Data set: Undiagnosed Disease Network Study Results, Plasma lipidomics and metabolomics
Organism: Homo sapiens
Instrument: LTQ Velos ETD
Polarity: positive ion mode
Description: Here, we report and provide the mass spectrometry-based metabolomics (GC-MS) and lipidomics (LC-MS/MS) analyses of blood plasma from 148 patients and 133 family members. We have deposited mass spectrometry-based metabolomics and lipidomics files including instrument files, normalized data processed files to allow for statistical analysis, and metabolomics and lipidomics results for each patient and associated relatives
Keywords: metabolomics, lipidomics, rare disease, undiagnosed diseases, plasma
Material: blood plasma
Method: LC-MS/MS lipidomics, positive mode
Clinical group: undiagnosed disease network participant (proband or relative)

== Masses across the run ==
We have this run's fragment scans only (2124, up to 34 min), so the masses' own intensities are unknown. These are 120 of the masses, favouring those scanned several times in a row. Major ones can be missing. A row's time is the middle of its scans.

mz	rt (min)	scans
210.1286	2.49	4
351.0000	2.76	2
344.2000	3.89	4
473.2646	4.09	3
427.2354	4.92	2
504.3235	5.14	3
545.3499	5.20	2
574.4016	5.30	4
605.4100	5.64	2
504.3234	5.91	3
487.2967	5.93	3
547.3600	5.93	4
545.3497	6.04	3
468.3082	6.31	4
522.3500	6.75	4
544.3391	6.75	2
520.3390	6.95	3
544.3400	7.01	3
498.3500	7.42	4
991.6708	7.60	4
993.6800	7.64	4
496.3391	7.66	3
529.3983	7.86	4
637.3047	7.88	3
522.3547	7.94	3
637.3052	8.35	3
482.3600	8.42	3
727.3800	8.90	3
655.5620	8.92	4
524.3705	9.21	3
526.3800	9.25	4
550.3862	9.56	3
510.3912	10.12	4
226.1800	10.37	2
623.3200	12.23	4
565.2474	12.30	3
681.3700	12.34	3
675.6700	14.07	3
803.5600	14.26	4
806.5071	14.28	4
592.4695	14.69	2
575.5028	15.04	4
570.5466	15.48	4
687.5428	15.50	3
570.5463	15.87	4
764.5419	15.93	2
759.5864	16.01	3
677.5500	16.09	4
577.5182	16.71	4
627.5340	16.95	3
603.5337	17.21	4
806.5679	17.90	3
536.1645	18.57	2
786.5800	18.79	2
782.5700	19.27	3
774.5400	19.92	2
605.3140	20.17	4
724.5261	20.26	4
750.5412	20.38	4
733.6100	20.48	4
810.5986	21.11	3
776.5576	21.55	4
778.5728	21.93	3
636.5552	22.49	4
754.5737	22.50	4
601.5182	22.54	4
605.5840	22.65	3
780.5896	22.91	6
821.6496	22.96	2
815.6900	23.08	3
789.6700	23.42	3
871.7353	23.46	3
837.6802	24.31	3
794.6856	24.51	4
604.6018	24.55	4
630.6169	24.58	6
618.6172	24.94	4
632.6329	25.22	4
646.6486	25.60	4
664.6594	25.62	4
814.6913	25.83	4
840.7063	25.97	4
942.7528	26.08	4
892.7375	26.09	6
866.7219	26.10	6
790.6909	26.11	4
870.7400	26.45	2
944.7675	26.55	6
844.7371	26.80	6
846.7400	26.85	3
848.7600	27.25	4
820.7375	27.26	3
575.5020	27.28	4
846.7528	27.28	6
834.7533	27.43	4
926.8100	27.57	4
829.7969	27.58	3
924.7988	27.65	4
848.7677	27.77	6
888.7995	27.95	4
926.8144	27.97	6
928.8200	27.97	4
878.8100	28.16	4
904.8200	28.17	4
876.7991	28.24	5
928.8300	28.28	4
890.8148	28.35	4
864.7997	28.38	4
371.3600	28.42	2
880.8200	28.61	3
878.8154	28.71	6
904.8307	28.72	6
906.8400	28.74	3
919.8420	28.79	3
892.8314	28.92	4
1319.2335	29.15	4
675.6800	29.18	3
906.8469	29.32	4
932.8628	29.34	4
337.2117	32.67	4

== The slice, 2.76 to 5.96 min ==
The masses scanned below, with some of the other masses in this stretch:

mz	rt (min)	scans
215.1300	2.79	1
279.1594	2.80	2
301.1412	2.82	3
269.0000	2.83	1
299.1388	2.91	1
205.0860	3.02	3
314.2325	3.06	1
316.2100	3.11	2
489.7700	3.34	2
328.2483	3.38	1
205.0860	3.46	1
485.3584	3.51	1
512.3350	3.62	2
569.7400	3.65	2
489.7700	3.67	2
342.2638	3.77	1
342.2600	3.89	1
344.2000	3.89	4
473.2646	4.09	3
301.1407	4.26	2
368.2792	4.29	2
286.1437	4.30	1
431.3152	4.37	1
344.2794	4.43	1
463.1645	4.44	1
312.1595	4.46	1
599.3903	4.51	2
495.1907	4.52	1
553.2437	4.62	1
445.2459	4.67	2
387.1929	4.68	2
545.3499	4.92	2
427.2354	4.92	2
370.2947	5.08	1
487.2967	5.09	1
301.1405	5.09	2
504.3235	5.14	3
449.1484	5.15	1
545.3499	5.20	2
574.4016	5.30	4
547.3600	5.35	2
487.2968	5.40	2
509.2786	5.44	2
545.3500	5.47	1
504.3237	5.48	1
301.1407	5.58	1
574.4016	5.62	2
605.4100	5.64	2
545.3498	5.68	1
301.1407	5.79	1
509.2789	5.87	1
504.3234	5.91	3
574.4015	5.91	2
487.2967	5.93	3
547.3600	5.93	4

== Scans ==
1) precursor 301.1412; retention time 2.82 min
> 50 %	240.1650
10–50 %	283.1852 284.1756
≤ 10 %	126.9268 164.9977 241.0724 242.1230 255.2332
Ion formula probably C16H22NaO4+. This scan alone may not settle the call. Much of the strong signal is not assigned to this ion.

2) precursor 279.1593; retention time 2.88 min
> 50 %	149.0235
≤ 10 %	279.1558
Ion formula probably C16H23O4+.
Peak formulas, by exact mass:
- 149.0235 = C8H5O3+ (C8H18O lost)
Ranked candidates for C16H22O4 [M+H]+:
- Dibutyl phthalate, CCCCOC(=O)c1ccccc1C(=O)OCCCC 0.27
- other 0.73

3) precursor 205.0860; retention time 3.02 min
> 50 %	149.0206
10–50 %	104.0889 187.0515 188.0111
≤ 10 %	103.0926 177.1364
Ion formula probably C12H13O3+. May be an in-source fragment. Much of the strong signal is not assigned to this ion.

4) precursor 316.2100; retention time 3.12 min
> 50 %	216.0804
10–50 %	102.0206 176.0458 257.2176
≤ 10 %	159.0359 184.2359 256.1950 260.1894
Composition C16H30NO5+; not identified further. This scan alone may not settle the call. Much of the strong signal is not assigned to this ion.

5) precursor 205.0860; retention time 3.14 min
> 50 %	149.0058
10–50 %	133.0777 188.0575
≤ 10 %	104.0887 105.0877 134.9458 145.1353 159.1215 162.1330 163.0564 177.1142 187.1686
Ion formula probably C12H13O3+. This scan alone may not settle the call. Much of the strong signal is not assigned to this ion.

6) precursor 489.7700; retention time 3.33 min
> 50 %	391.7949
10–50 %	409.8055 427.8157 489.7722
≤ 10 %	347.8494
Likely inorganic or metal-containing ion.

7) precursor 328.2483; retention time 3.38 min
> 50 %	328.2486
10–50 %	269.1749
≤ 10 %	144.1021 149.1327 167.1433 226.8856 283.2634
Composition C18H34NO4+; not identified further.
Peak formulas, by exact mass:
- 144.1021 = C7H14NO2+ (C11H20O2 lost)
- 149.1327 = C11H17+ (C7H17NO4 lost)
- 167.1433 = C11H19O+ (C7H15NO3 lost)
- 269.1749 = C15H25O4+ (C3H9N lost)
- 328.2486 = C18H34NO4+ precursor

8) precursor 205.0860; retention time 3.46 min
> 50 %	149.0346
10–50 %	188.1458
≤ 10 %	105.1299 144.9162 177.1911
Ion formula probably C12H13O3+. This scan alone may not settle the call. Much of the strong signal is not assigned to this ion.

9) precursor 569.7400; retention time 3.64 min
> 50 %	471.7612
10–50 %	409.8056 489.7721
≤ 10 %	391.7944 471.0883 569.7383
Likely inorganic or metal-containing ion.

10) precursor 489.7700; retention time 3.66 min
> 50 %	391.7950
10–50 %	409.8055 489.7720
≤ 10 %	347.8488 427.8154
Likely inorganic or metal-containing ion.

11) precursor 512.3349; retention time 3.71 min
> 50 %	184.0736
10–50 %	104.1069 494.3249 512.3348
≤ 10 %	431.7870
A weak lead: LPC 16:0;O, C24H50NO8P, [M+H]+.
Peak formulas, by exact mass:
- 104.1069 = C5H14NO+
- 184.0736 = C5H15NO4P+
- 494.3249 = C24H49NO7P+ (H2O lost)
- 512.3348 = C24H51NO8P+ precursor

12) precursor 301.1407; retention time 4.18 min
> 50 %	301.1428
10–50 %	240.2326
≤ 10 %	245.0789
Composition C16H22NaO4+; not identified further. Another ion of the same compound would help confirm this.

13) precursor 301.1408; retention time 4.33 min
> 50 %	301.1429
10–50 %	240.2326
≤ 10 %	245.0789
Composition C16H22NaO4+; not identified further. Another ion of the same compound would help confirm this.

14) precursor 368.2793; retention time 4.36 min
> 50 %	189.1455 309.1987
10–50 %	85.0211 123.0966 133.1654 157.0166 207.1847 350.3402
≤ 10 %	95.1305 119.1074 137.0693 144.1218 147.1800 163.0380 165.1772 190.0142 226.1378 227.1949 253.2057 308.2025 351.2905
Composition C21H38NO4+; not identified further. This scan alone may not settle the call. Much of the strong signal is not assigned to this ion.

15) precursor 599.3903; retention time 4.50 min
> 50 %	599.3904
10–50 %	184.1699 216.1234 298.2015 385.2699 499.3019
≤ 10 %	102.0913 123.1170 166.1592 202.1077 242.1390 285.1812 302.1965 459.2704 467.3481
Tentative formulas, best first: C31H55N2O9+, score 0.18. Small ions: 166.1592 C11H20N+, 123.1170 C9H15+, 102.0913 C5H12NO+.

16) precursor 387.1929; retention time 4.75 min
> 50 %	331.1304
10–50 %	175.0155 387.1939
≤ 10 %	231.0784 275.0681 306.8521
Tentative formulas, best first: C19H32O6P+, score 0.27. Precursor loses C4H8 to 331.1304.

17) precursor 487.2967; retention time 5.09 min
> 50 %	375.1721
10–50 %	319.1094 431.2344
[M+H]+ of C29H43O4P; best candidate, uncertain: CC(C)(C)c1cc2c(c(C(C)(C)C)c1)OP(=O)(O)Oc1c(cc(C(C)(C)C)cc1C(C)(C)C)C2.
Peak formulas, by exact mass:
- 319.1094 = C17H20O4P+ (C12H24 lost)
- 375.1721 = C21H28O4P+ (C8H16 lost)
- 431.2344 = C25H36O4P+ (C4H8 lost)
Ranked candidates for C29H43O4P [M+H]+:
- CC(C)(C)c1cc2c(c(C(C)(C)C)c1)OP(=O)(O)Oc1c(cc(C(C)(C)C)cc1C(C)(C)C)C2 0.53
- CC(C)(C)c1ccc2c(C(C)(C)C)c1Cc1c(C(C)(C)C)ccc(c1C(C)(C)C)OP(=O)(O)O2 0.04
- COP1(=O)Oc2c(cc(C(C)(C)C)cc2C(C)(C)C)-c2cc(C(C)(C)C)cc(C(C)(C)C)c2O1 0.04
- CC(C)(C)c1cc2c(c(C(C)(C)C)c1)Cc1c(cc(C(C)(C)C)cc1C(C)(C)C)OP(=O)(O)O2 0.04
- other 0.35

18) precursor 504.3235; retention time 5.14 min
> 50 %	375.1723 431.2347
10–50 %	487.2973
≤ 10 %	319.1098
Appears at about the same time as scan 17, and the two masses fit one molecule, C29H43O4P, as [M+H]+ there and [M+NH4]+ here. The ion is then C29H47NO4P+.
Peak formulas, by exact mass:
- 319.1098 = C17H20O4P+ (C12H27N lost)
- 375.1723 = C21H28O4P+ (C8H19N lost)
- 431.2347 = C25H36O4P+ (C4H11N lost)
- 487.2973 = C29H44O4P+ (NH3 lost)
Ranked candidates for C29H43O4P [M+NH4]+:
- CC(C)(C)c1cc2c(c(C(C)(C)C)c1)OP(=O)(O)Oc1c(cc(C(C)(C)C)cc1C(C)(C)C)C2 0.47
- other 0.53

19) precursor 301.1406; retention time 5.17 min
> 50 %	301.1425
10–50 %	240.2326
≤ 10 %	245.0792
Composition C16H22NaO4+; not identified further. Another ion of the same compound would help confirm this.

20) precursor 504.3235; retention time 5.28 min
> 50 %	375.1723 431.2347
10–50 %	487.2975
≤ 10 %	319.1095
Appears at about the same time as scan 17, and together they fit one molecule, C29H43O4P, as [M+H]+ there and [M+NH4]+ here. So this ion is probably C29H47NO4P+.
Peak formulas, by exact mass:
- 319.1095 = C17H20O4P+ (C12H27N lost)
- 375.1723 = C21H28O4P+ (C8H19N lost)
- 431.2347 = C25H36O4P+ (C4H11N lost)
- 487.2975 = C29H44O4P+ (NH3 lost)
Ranked candidates for C29H43O4P [M+NH4]+:
- CC(C)(C)c1cc2c(c(C(C)(C)C)c1)OP(=O)(O)Oc1c(cc(C(C)(C)C)cc1C(C)(C)C)C2 0.47
- other 0.53

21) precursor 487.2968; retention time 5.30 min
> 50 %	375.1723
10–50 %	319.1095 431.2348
[M+H]+ of C29H43O4P; best candidate, uncertain: CC(C)(C)c1cc2c(c(C(C)(C)C)c1)OP(=O)(O)Oc1c(cc(C(C)(C)C)cc1C(C)(C)C)C2. Likely class: Organic phosphoric acids and derivatives.
Peak formulas, by exact mass:
- 319.1095 = C17H20O4P+ (C12H24 lost)
- 375.1723 = C21H28O4P+ (C8H16 lost)
- 431.2348 = C25H36O4P+ (C4H8 lost)
Ranked candidates for C29H43O4P [M+H]+:
- CC(C)(C)c1cc2c(c(C(C)(C)C)c1)OP(=O)(O)Oc1c(cc(C(C)(C)C)cc1C(C)(C)C)C2 0.54
- CC(C)(C)c1ccc2c(C(C)(C)C)c1Cc1c(C(C)(C)C)ccc(c1C(C)(C)C)OP(=O)(O)O2 0.04
- COP1(=O)Oc2c(cc(C(C)(C)C)cc2C(C)(C)C)-c2cc(C(C)(C)C)cc(C(C)(C)C)c2O1 0.04
- CC(C)(C)c1cc2c(c(C(C)(C)C)c1)Cc1c(cc(C(C)(C)C)cc1C(C)(C)C)OP(=O)(O)O2 0.04
- other 0.34

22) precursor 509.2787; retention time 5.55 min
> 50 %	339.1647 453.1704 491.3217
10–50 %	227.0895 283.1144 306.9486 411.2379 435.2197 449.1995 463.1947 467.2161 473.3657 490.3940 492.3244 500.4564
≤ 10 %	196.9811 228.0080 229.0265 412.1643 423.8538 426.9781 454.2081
This mass peaks at the same time as that of scan 21, and together they fit one molecule, C29H43O4P, as [M+H]+ there and [M+Na]+ here. The ion is then C29H43NaO4P+.

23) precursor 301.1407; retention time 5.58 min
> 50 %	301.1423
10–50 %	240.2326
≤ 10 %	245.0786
Composition C16H22NaO4+; not identified further. Another ion of the same compound would help confirm this.

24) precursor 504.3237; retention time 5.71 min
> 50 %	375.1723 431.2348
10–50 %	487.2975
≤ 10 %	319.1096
Ion formula probably C29H47NO4P+.
Peak formulas, by exact mass:
- 319.1096 = C17H20O4P+ (C12H27N lost)
- 375.1723 = C21H28O4P+ (C8H19N lost)
- 431.2348 = C25H36O4P+ (C4H11N lost)
- 487.2975 = C29H44O4P+ (NH3 lost)
Ranked candidates for C29H43O4P [M+NH4]+:
- CC(C)(C)c1cc2c(c(C(C)(C)C)c1)OP(=O)(O)Oc1c(cc(C(C)(C)C)cc1C(C)(C)C)C2 0.47
- other 0.53

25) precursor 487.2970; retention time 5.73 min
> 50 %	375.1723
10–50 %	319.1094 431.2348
[M+H]+ of C29H43O4P; best candidate, uncertain: CC(C)(C)c1cc2c(c(C(C)(C)C)c1)OP(=O)(O)Oc1c(cc(C(C)(C)C)cc1C(C)(C)C)C2.
Peak formulas, by exact mass:
- 319.1094 = C17H20O4P+ (C12H24 lost)
- 375.1723 = C21H28O4P+ (C8H16 lost)
- 431.2348 = C25H36O4P+ (C4H8 lost)
Ranked candidates for C29H43O4P [M+H]+:
- CC(C)(C)c1cc2c(c(C(C)(C)C)c1)OP(=O)(O)Oc1c(cc(C(C)(C)C)cc1C(C)(C)C)C2 0.53
- CC(C)(C)c1ccc2c(C(C)(C)C)c1Cc1c(C(C)(C)C)ccc(c1C(C)(C)C)OP(=O)(O)O2 0.04
- COP1(=O)Oc2c(cc(C(C)(C)C)cc2C(C)(C)C)-c2cc(C(C)(C)C)cc(C(C)(C)C)c2O1 0.04
- CC(C)(C)c1cc2c(c(C(C)(C)C)c1)Cc1c(cc(C(C)(C)C)cc1C(C)(C)C)OP(=O)(O)O2 0.04
- other 0.35

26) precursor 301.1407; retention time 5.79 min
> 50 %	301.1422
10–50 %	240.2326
Composition C16H22NaO4+; not identified further. Another ion of the same compound would help confirm this.

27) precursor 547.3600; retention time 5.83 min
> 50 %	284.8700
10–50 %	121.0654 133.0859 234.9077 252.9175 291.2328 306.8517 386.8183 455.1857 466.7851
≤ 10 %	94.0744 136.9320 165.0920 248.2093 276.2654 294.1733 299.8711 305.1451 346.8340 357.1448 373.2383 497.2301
Small ions: 133.0859 C6H13O3+, 121.0654 C8H9O+. Commonly read as 133.0859 (polyethylene glycol unit), though other structures fit.

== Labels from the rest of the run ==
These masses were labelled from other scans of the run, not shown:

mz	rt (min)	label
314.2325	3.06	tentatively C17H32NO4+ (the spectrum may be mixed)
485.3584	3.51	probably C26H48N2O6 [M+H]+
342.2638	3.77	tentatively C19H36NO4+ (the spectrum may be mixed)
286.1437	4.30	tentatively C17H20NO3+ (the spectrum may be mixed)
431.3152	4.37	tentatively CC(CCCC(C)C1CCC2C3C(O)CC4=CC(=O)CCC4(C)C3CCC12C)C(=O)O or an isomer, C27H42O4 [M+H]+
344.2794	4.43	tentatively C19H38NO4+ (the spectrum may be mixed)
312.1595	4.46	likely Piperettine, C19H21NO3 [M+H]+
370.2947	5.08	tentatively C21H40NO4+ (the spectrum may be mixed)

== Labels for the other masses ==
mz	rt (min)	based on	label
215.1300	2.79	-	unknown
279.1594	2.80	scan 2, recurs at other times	tentatively C16H23O4+ (perhaps background, or a peak's tail)
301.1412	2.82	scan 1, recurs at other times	tentatively C16H22NaO4+ (the spectrum may be mixed) (perhaps background, or a peak's tail)
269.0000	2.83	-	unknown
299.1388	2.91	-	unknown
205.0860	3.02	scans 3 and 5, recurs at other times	tentatively C12H13O3+ (the spectrum may be mixed) (perhaps background, or a peak's tail)
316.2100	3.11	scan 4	probably C16H30NO5+ (the spectrum may be mixed)
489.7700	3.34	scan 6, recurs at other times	probably an inorganic or metal-containing ion (perhaps background, or a peak's tail)
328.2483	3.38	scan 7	C18H34NO4+
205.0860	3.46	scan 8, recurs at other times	tentatively C12H13O3+ (the spectrum may be mixed) (perhaps background, or a peak's tail)
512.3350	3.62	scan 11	tentatively LPC 16:0;O, C24H50NO8P [M+H]+
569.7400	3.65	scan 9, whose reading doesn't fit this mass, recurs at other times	unknown (perhaps background, or a peak's tail)
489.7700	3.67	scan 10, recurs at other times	probably an inorganic or metal-containing ion (perhaps background, or a peak's tail)
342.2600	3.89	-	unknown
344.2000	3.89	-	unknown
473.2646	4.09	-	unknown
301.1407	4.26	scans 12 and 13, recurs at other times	probably C16H22NaO4+ (perhaps background, or a peak's tail)
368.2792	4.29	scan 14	probably C21H38NO4+ (the spectrum may be mixed)
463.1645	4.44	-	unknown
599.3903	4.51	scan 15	unknown
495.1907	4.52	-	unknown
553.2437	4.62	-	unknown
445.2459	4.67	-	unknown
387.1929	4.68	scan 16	unknown
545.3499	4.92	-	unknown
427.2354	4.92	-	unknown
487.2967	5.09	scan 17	tentatively CC(C)(C)c1cc2c(c(C(C)(C)C)c1)OP(=O)(O)Oc1c(cc(C(C)(C)C)cc1C(C)(C)C)C2, C29H43O4P [M+H]+, usually a lab contaminant
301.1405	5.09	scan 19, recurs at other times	probably C16H22NaO4+ (perhaps background, or a peak's tail)
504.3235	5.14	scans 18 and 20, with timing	probably [M+NH4]+ of the molecule that gives 487.2967 (C29H43O4P), usually a lab contaminant
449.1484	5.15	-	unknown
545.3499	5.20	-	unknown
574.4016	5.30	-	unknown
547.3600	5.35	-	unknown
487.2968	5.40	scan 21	tentatively CC(C)(C)c1cc2c(c(C(C)(C)C)c1)OP(=O)(O)Oc1c(cc(C(C)(C)C)cc1C(C)(C)C)C2, C29H43O4P [M+H]+, usually a lab contaminant
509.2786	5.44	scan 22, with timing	probably [M+Na]+ of the molecule that gives 487.2968 (C29H43O4P), usually a lab contaminant
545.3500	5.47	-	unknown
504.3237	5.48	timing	probably [M+NH4]+ of the molecule that gives 487.2968 (C29H43O4P), usually a lab contaminant
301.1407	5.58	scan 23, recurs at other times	probably C16H22NaO4+ (perhaps background, or a peak's tail)
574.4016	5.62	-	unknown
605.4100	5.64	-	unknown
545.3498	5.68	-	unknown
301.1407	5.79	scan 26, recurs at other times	probably C16H22NaO4+ (perhaps background, or a peak's tail)
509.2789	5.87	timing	probably [M+Na]+ of the molecule that gives 487.2967 (C29H43O4P), usually a lab contaminant
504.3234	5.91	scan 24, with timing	probably [M+NH4]+ of the molecule that gives 487.2967 (C29H43O4P), usually a lab contaminant
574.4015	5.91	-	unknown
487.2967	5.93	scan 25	tentatively CC(C)(C)c1cc2c(c(C(C)(C)C)c1)OP(=O)(O)Oc1c(cc(C(C)(C)C)cc1C(C)(C)C)C2, C29H43O4P [M+H]+, usually a lab contaminant
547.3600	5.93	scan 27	unknown

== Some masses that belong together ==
- At 5.09 min, 2 masses probably come from one molecule, tentatively CC(C)(C)c1cc2c(c(C(C)(C)C)c1)OP(=O)(O)Oc1c(cc(C(C)(C)C)cc1C(C)(C)C)C2 (C29H43O4P), usually a lab contaminant: 487.2967 [M+H]+ and 504.3235 [M+NH4]+.
- At 5.40 min, 3 masses probably come from one molecule, tentatively CC(C)(C)c1cc2c(c(C(C)(C)C)c1)OP(=O)(O)Oc1c(cc(C(C)(C)C)cc1C(C)(C)C)C2 (C29H43O4P), usually a lab contaminant: 487.2968 [M+H]+, 509.2786 [M+Na]+ and 504.3237 [M+NH4]+.
- At 5.93 min, 3 masses probably come from one molecule, tentatively CC(C)(C)c1cc2c(c(C(C)(C)C)c1)OP(=O)(O)Oc1c(cc(C(C)(C)C)cc1C(C)(C)C)C2 (C29H43O4P), usually a lab contaminant: 487.2967 [M+H]+, 509.2789 [M+Na]+ and 504.3234 [M+NH4]+.